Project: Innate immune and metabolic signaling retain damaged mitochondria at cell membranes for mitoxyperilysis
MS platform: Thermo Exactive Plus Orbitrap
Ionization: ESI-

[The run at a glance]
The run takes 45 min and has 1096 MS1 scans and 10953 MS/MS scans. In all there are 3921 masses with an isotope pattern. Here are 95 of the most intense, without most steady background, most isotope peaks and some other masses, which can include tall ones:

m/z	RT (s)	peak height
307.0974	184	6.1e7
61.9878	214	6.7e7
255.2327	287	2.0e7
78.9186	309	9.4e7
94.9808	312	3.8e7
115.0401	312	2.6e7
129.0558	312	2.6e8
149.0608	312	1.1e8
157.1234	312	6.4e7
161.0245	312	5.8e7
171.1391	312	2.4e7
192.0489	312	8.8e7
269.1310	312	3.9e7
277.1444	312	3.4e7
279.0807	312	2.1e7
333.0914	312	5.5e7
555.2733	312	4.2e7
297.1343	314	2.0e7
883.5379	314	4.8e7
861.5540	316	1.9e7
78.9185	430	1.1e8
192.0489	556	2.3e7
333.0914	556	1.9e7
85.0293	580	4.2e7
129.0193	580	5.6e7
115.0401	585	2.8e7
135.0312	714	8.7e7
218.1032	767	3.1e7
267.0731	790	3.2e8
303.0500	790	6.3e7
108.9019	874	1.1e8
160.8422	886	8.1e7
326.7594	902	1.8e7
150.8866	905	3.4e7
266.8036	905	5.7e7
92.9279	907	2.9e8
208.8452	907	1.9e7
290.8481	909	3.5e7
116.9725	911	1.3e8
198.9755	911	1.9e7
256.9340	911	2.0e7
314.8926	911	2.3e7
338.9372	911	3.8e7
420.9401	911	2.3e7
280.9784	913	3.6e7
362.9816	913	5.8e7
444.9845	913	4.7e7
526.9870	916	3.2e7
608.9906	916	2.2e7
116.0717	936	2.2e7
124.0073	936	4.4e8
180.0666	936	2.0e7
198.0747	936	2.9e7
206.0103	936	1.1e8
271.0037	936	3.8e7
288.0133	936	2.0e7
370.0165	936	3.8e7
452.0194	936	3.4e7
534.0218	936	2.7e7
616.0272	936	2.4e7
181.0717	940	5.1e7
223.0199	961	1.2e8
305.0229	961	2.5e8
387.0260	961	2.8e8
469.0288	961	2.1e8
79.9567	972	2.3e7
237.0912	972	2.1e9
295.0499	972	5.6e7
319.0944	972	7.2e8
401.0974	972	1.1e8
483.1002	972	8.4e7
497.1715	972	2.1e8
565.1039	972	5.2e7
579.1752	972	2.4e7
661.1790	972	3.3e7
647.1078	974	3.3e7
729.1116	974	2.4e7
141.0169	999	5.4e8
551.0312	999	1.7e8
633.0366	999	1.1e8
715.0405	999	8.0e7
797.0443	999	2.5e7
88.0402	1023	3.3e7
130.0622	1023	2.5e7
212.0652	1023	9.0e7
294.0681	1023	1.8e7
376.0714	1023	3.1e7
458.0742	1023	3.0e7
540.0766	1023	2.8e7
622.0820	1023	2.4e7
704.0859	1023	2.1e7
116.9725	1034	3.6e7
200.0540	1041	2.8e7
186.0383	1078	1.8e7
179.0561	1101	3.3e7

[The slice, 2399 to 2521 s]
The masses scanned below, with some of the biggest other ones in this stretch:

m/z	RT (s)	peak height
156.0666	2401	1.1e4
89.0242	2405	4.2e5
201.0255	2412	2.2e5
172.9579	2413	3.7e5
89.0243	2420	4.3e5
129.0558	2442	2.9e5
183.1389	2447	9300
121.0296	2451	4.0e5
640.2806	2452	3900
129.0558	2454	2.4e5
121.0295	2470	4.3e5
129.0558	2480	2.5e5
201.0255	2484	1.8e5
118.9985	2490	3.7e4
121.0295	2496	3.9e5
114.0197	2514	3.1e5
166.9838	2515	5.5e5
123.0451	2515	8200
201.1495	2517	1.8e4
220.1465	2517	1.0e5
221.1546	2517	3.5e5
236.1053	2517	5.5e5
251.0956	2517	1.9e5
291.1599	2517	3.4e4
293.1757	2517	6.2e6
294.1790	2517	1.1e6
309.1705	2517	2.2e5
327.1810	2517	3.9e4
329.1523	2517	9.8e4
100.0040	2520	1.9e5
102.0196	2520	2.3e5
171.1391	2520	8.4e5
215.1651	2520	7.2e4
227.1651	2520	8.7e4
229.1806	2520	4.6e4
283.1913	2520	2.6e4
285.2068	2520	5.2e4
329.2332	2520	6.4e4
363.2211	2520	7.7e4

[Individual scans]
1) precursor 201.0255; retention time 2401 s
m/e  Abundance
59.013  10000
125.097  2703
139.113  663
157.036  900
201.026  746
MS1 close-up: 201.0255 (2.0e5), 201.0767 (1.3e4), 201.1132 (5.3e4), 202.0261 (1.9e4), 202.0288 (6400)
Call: No confident match or formula.

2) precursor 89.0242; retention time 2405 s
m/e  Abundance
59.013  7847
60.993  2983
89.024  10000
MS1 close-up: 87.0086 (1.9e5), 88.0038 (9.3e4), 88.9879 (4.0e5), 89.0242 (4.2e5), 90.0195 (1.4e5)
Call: Ion C3H5O3-, likely [M-H]- of C3H6O3; structure open. Confidence 0.89.
Ranked candidates for C3H6O3 [M-H]-:
- 49% 3-hydroxypropionic acid, O=C(O)CCO
- 14% Dihydroxyacetone, O=C(CO)CO
- 3% oxetane-2,2-diol, OC1(O)CCO1
- 34% something else
Peak assignments:
- 59.013 = C2H3O2- loss of CH2O
- 60.993 = CHO3- loss of C2H4
- 89.024 = precursor

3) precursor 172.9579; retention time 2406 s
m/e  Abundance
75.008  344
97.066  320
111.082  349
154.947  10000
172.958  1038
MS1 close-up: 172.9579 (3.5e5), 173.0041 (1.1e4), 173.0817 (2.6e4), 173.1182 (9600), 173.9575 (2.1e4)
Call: Likely inorganic or metal-containing ion. Confidence 0.80.

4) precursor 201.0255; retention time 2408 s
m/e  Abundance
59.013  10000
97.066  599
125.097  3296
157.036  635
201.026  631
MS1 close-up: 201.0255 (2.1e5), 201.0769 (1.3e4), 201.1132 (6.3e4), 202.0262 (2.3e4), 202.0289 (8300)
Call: Not annotated.

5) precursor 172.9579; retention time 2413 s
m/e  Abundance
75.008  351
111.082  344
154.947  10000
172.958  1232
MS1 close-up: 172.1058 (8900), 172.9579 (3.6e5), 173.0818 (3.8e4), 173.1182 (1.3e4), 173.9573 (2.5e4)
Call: Likely inorganic or metal-containing ion. Confidence 0.80.

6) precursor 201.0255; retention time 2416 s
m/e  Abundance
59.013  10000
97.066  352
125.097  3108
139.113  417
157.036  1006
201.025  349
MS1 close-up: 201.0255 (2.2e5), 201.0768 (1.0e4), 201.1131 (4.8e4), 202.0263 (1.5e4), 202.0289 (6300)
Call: Mass differences fit CO2 to 157.036.

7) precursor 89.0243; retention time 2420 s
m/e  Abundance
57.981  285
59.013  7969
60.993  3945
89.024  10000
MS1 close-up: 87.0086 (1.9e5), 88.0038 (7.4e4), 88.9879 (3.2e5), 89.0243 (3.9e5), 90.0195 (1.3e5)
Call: Ion formula probably C3H5O3-. Confidence 0.77.
Peak assignments:
- 59.013 = C2H3O2- loss of CH2O
- 60.993 = CHO3- loss of C2H4
- 89.024 = precursor

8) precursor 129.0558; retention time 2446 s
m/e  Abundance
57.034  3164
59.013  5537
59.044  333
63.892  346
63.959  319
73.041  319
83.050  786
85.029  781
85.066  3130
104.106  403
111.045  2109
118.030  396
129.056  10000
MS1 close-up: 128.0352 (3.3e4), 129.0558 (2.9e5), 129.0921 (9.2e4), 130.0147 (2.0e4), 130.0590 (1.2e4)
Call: The ion is C6H9O3-. Confidence 1.00.
Peak assignments:
- 57.034 = C3H5O- loss of C3H4O2
- 59.013 = C2H3O2- loss of C4H6O
- 83.050 = C5H7O- loss of CH2O2
- 85.029 = C4H5O2- loss of C2H4O
- 85.066 = C5H9O- loss of CO2
- 111.045 = C6H7O2- loss of H2O
- 129.056 = precursor

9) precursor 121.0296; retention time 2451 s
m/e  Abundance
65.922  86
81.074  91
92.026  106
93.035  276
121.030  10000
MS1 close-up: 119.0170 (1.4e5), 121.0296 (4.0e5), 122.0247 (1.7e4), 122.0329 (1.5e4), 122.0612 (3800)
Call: Ion C7H5O2-, likely [M-H]- of C7H6O2; structure open. Confidence 0.98.
Peak assignments:
- 92.026 = C6H4O-•
- 93.035 = C6H5O- loss of CO
- 121.030 = precursor

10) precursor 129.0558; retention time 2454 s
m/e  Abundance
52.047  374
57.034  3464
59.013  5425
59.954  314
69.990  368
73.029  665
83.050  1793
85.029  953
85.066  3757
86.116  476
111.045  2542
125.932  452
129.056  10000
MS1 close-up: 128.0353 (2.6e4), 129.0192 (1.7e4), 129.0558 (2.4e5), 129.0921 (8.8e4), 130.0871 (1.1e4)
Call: The ion is C6H9O3-. Confidence 1.00.
Peak assignments:
- 57.034 = C3H5O- loss of C3H4O2
- 59.013 = C2H3O2- loss of C4H6O
- 73.029 = C3H5O2- loss of C3H4O
- 83.050 = C5H7O- loss of CH2O2
- 85.029 = C4H5O2- loss of C2H4O
- 85.066 = C5H9O- loss of CO2
- 111.045 = C6H7O2- loss of H2O
- 129.056 = precursor

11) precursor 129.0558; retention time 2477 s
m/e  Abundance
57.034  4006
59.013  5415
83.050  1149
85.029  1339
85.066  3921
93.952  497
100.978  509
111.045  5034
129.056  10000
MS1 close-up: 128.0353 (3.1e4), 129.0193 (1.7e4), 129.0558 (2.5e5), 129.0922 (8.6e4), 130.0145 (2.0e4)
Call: The ion is C6H9O3-. Confidence 1.00.
Peak assignments:
- 57.034 = C3H5O- loss of C3H4O2
- 59.013 = C2H3O2- loss of C4H6O
- 83.050 = C5H7O- loss of CH2O2
- 85.029 = C4H5O2- loss of C2H4O
- 85.066 = C5H9O- loss of CO2
- 111.045 = C6H7O2- loss of H2O
- 129.056 = precursor

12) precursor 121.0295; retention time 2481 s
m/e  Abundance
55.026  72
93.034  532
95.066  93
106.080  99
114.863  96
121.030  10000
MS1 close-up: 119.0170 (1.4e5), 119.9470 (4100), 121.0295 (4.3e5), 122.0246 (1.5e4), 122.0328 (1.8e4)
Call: Ion C7H5O2-, likely [M-H]- of C7H6O2; structure open. Confidence 0.92.
Ranked candidates for C7H6O2 [M-H]-:
- 34% 3-Hydroxybenzaldehyde, O=Cc1cccc(O)c1
- 4% 2-hydroxy-4-methylidenecyclohexa-2,5-dien-1-one, C=C1C=CC(=O)C(O)=C1
- 4% 2-Hydroxybenzaldehyde, O=Cc1ccccc1O
- 58% something else
Peak assignments:
- 93.034 = C6H5O- loss of CO
- 121.030 = precursor

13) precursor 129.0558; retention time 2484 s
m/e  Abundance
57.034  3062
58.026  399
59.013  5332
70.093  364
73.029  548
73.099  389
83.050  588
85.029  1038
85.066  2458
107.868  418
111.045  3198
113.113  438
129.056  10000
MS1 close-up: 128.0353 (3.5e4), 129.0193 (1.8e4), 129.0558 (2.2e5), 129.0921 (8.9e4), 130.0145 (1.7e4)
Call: The ion is C6H9O3-. Confidence 1.00.
Peak assignments:
- 57.034 = C3H5O- loss of C3H4O2
- 59.013 = C2H3O2- loss of C4H6O
- 73.029 = C3H5O2- loss of C3H4O
- 83.050 = C5H7O- loss of CH2O2
- 85.029 = C4H5O2- loss of C2H4O
- 85.066 = C5H9O- loss of CO2
- 111.045 = C6H7O2- loss of H2O
- 129.056 = precursor

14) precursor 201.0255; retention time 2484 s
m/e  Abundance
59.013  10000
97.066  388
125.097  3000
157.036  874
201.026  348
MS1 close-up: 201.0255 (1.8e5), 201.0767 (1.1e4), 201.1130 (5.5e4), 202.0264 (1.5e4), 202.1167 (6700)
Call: Unassigned.

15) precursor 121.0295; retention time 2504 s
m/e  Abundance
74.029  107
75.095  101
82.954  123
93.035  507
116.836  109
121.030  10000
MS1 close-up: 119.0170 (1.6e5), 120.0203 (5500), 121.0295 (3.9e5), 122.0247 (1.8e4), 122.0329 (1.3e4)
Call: Ion C7H5O2-, likely [M-H]- of C7H6O2; structure open. Confidence 0.93.
Ranked candidates for C7H6O2 [M-H]-:
- 34% 3-Hydroxybenzaldehyde, O=Cc1cccc(O)c1
- 5% 2-hydroxy-4-methylidenecyclohexa-2,5-dien-1-one, C=C1C=CC(=O)C(O)=C1
- 3% 2-Hydroxybenzaldehyde, O=Cc1ccccc1O
- 58% something else
Peak assignments:
- 93.035 = C6H5O- loss of CO
- 121.030 = precursor

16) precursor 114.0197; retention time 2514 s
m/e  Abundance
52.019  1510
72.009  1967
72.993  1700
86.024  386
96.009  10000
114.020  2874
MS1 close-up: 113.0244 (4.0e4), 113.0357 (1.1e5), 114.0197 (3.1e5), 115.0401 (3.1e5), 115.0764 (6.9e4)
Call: The ion is C4H4NO3-. Confidence 1.00.
Peak assignments:
- 52.019 = C3H2N- loss of CH2O3
- 72.009 = C2H2NO2- loss of C2H2O
- 72.993 = C2HO3- loss of C2H3N
- 96.009 = C4H2NO2- loss of H2O
- 114.020 = precursor

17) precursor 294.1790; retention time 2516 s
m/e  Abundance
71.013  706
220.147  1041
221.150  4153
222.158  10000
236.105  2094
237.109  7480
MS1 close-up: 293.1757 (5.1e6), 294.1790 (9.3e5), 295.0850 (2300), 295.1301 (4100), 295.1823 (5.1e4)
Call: The ion is C17H25O4-. The selected precursor is its M+1 isotope peak.

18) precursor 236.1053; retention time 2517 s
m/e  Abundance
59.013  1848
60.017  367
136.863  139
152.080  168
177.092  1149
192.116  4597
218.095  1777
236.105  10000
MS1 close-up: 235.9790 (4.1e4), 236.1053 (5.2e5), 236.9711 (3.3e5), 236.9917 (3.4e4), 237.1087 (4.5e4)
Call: Mass differences fit H2O to 218.095, CO2 to 192.116. Fragments with one fitting formula: 59.013 C2H3O2-. Candidate ion formulas, none certain: C9H19NO4P- 0.15.

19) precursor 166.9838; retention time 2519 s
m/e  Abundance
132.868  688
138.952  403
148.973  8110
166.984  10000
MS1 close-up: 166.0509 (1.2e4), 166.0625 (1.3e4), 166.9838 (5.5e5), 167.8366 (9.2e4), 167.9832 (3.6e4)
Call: Probably not a sample metabolite as such: iron adduct ion, FeC3H11O2S-. Confidence 0.82.

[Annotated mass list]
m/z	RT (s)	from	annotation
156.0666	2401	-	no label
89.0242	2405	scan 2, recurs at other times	probably C3H6O3 [M-H]- (perhaps background, or a peak's tail)
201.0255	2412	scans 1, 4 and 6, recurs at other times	no label (perhaps background, or a peak's tail)
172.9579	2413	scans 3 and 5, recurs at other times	probably an inorganic or metal-containing ion (perhaps background, or a peak's tail)
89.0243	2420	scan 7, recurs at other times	tentatively C3H5O3- (perhaps background, or a peak's tail)
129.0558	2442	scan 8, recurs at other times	C6H9O3- (perhaps background, or a peak's tail)
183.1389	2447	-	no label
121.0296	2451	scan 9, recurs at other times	probably C7H6O2 [M-H]- (perhaps background, or a peak's tail)
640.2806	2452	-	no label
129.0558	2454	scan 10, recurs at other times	C6H9O3- (perhaps background, or a peak's tail)
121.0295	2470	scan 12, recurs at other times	probably C7H6O2 [M-H]- (perhaps background, or a peak's tail)
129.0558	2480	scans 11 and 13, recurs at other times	C6H9O3- (perhaps background, or a peak's tail)
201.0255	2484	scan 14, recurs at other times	no label (perhaps background, or a peak's tail)
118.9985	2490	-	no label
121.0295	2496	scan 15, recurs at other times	probably C7H6O2 [M-H]- (perhaps background, or a peak's tail)
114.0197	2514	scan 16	C4H4NO3-
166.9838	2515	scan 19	probably an iron adduct ion
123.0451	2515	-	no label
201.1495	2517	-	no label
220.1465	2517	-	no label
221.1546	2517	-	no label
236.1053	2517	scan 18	no label
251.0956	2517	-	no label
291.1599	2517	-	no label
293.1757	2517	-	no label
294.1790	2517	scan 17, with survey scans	probably an isotope peak of 293.1757
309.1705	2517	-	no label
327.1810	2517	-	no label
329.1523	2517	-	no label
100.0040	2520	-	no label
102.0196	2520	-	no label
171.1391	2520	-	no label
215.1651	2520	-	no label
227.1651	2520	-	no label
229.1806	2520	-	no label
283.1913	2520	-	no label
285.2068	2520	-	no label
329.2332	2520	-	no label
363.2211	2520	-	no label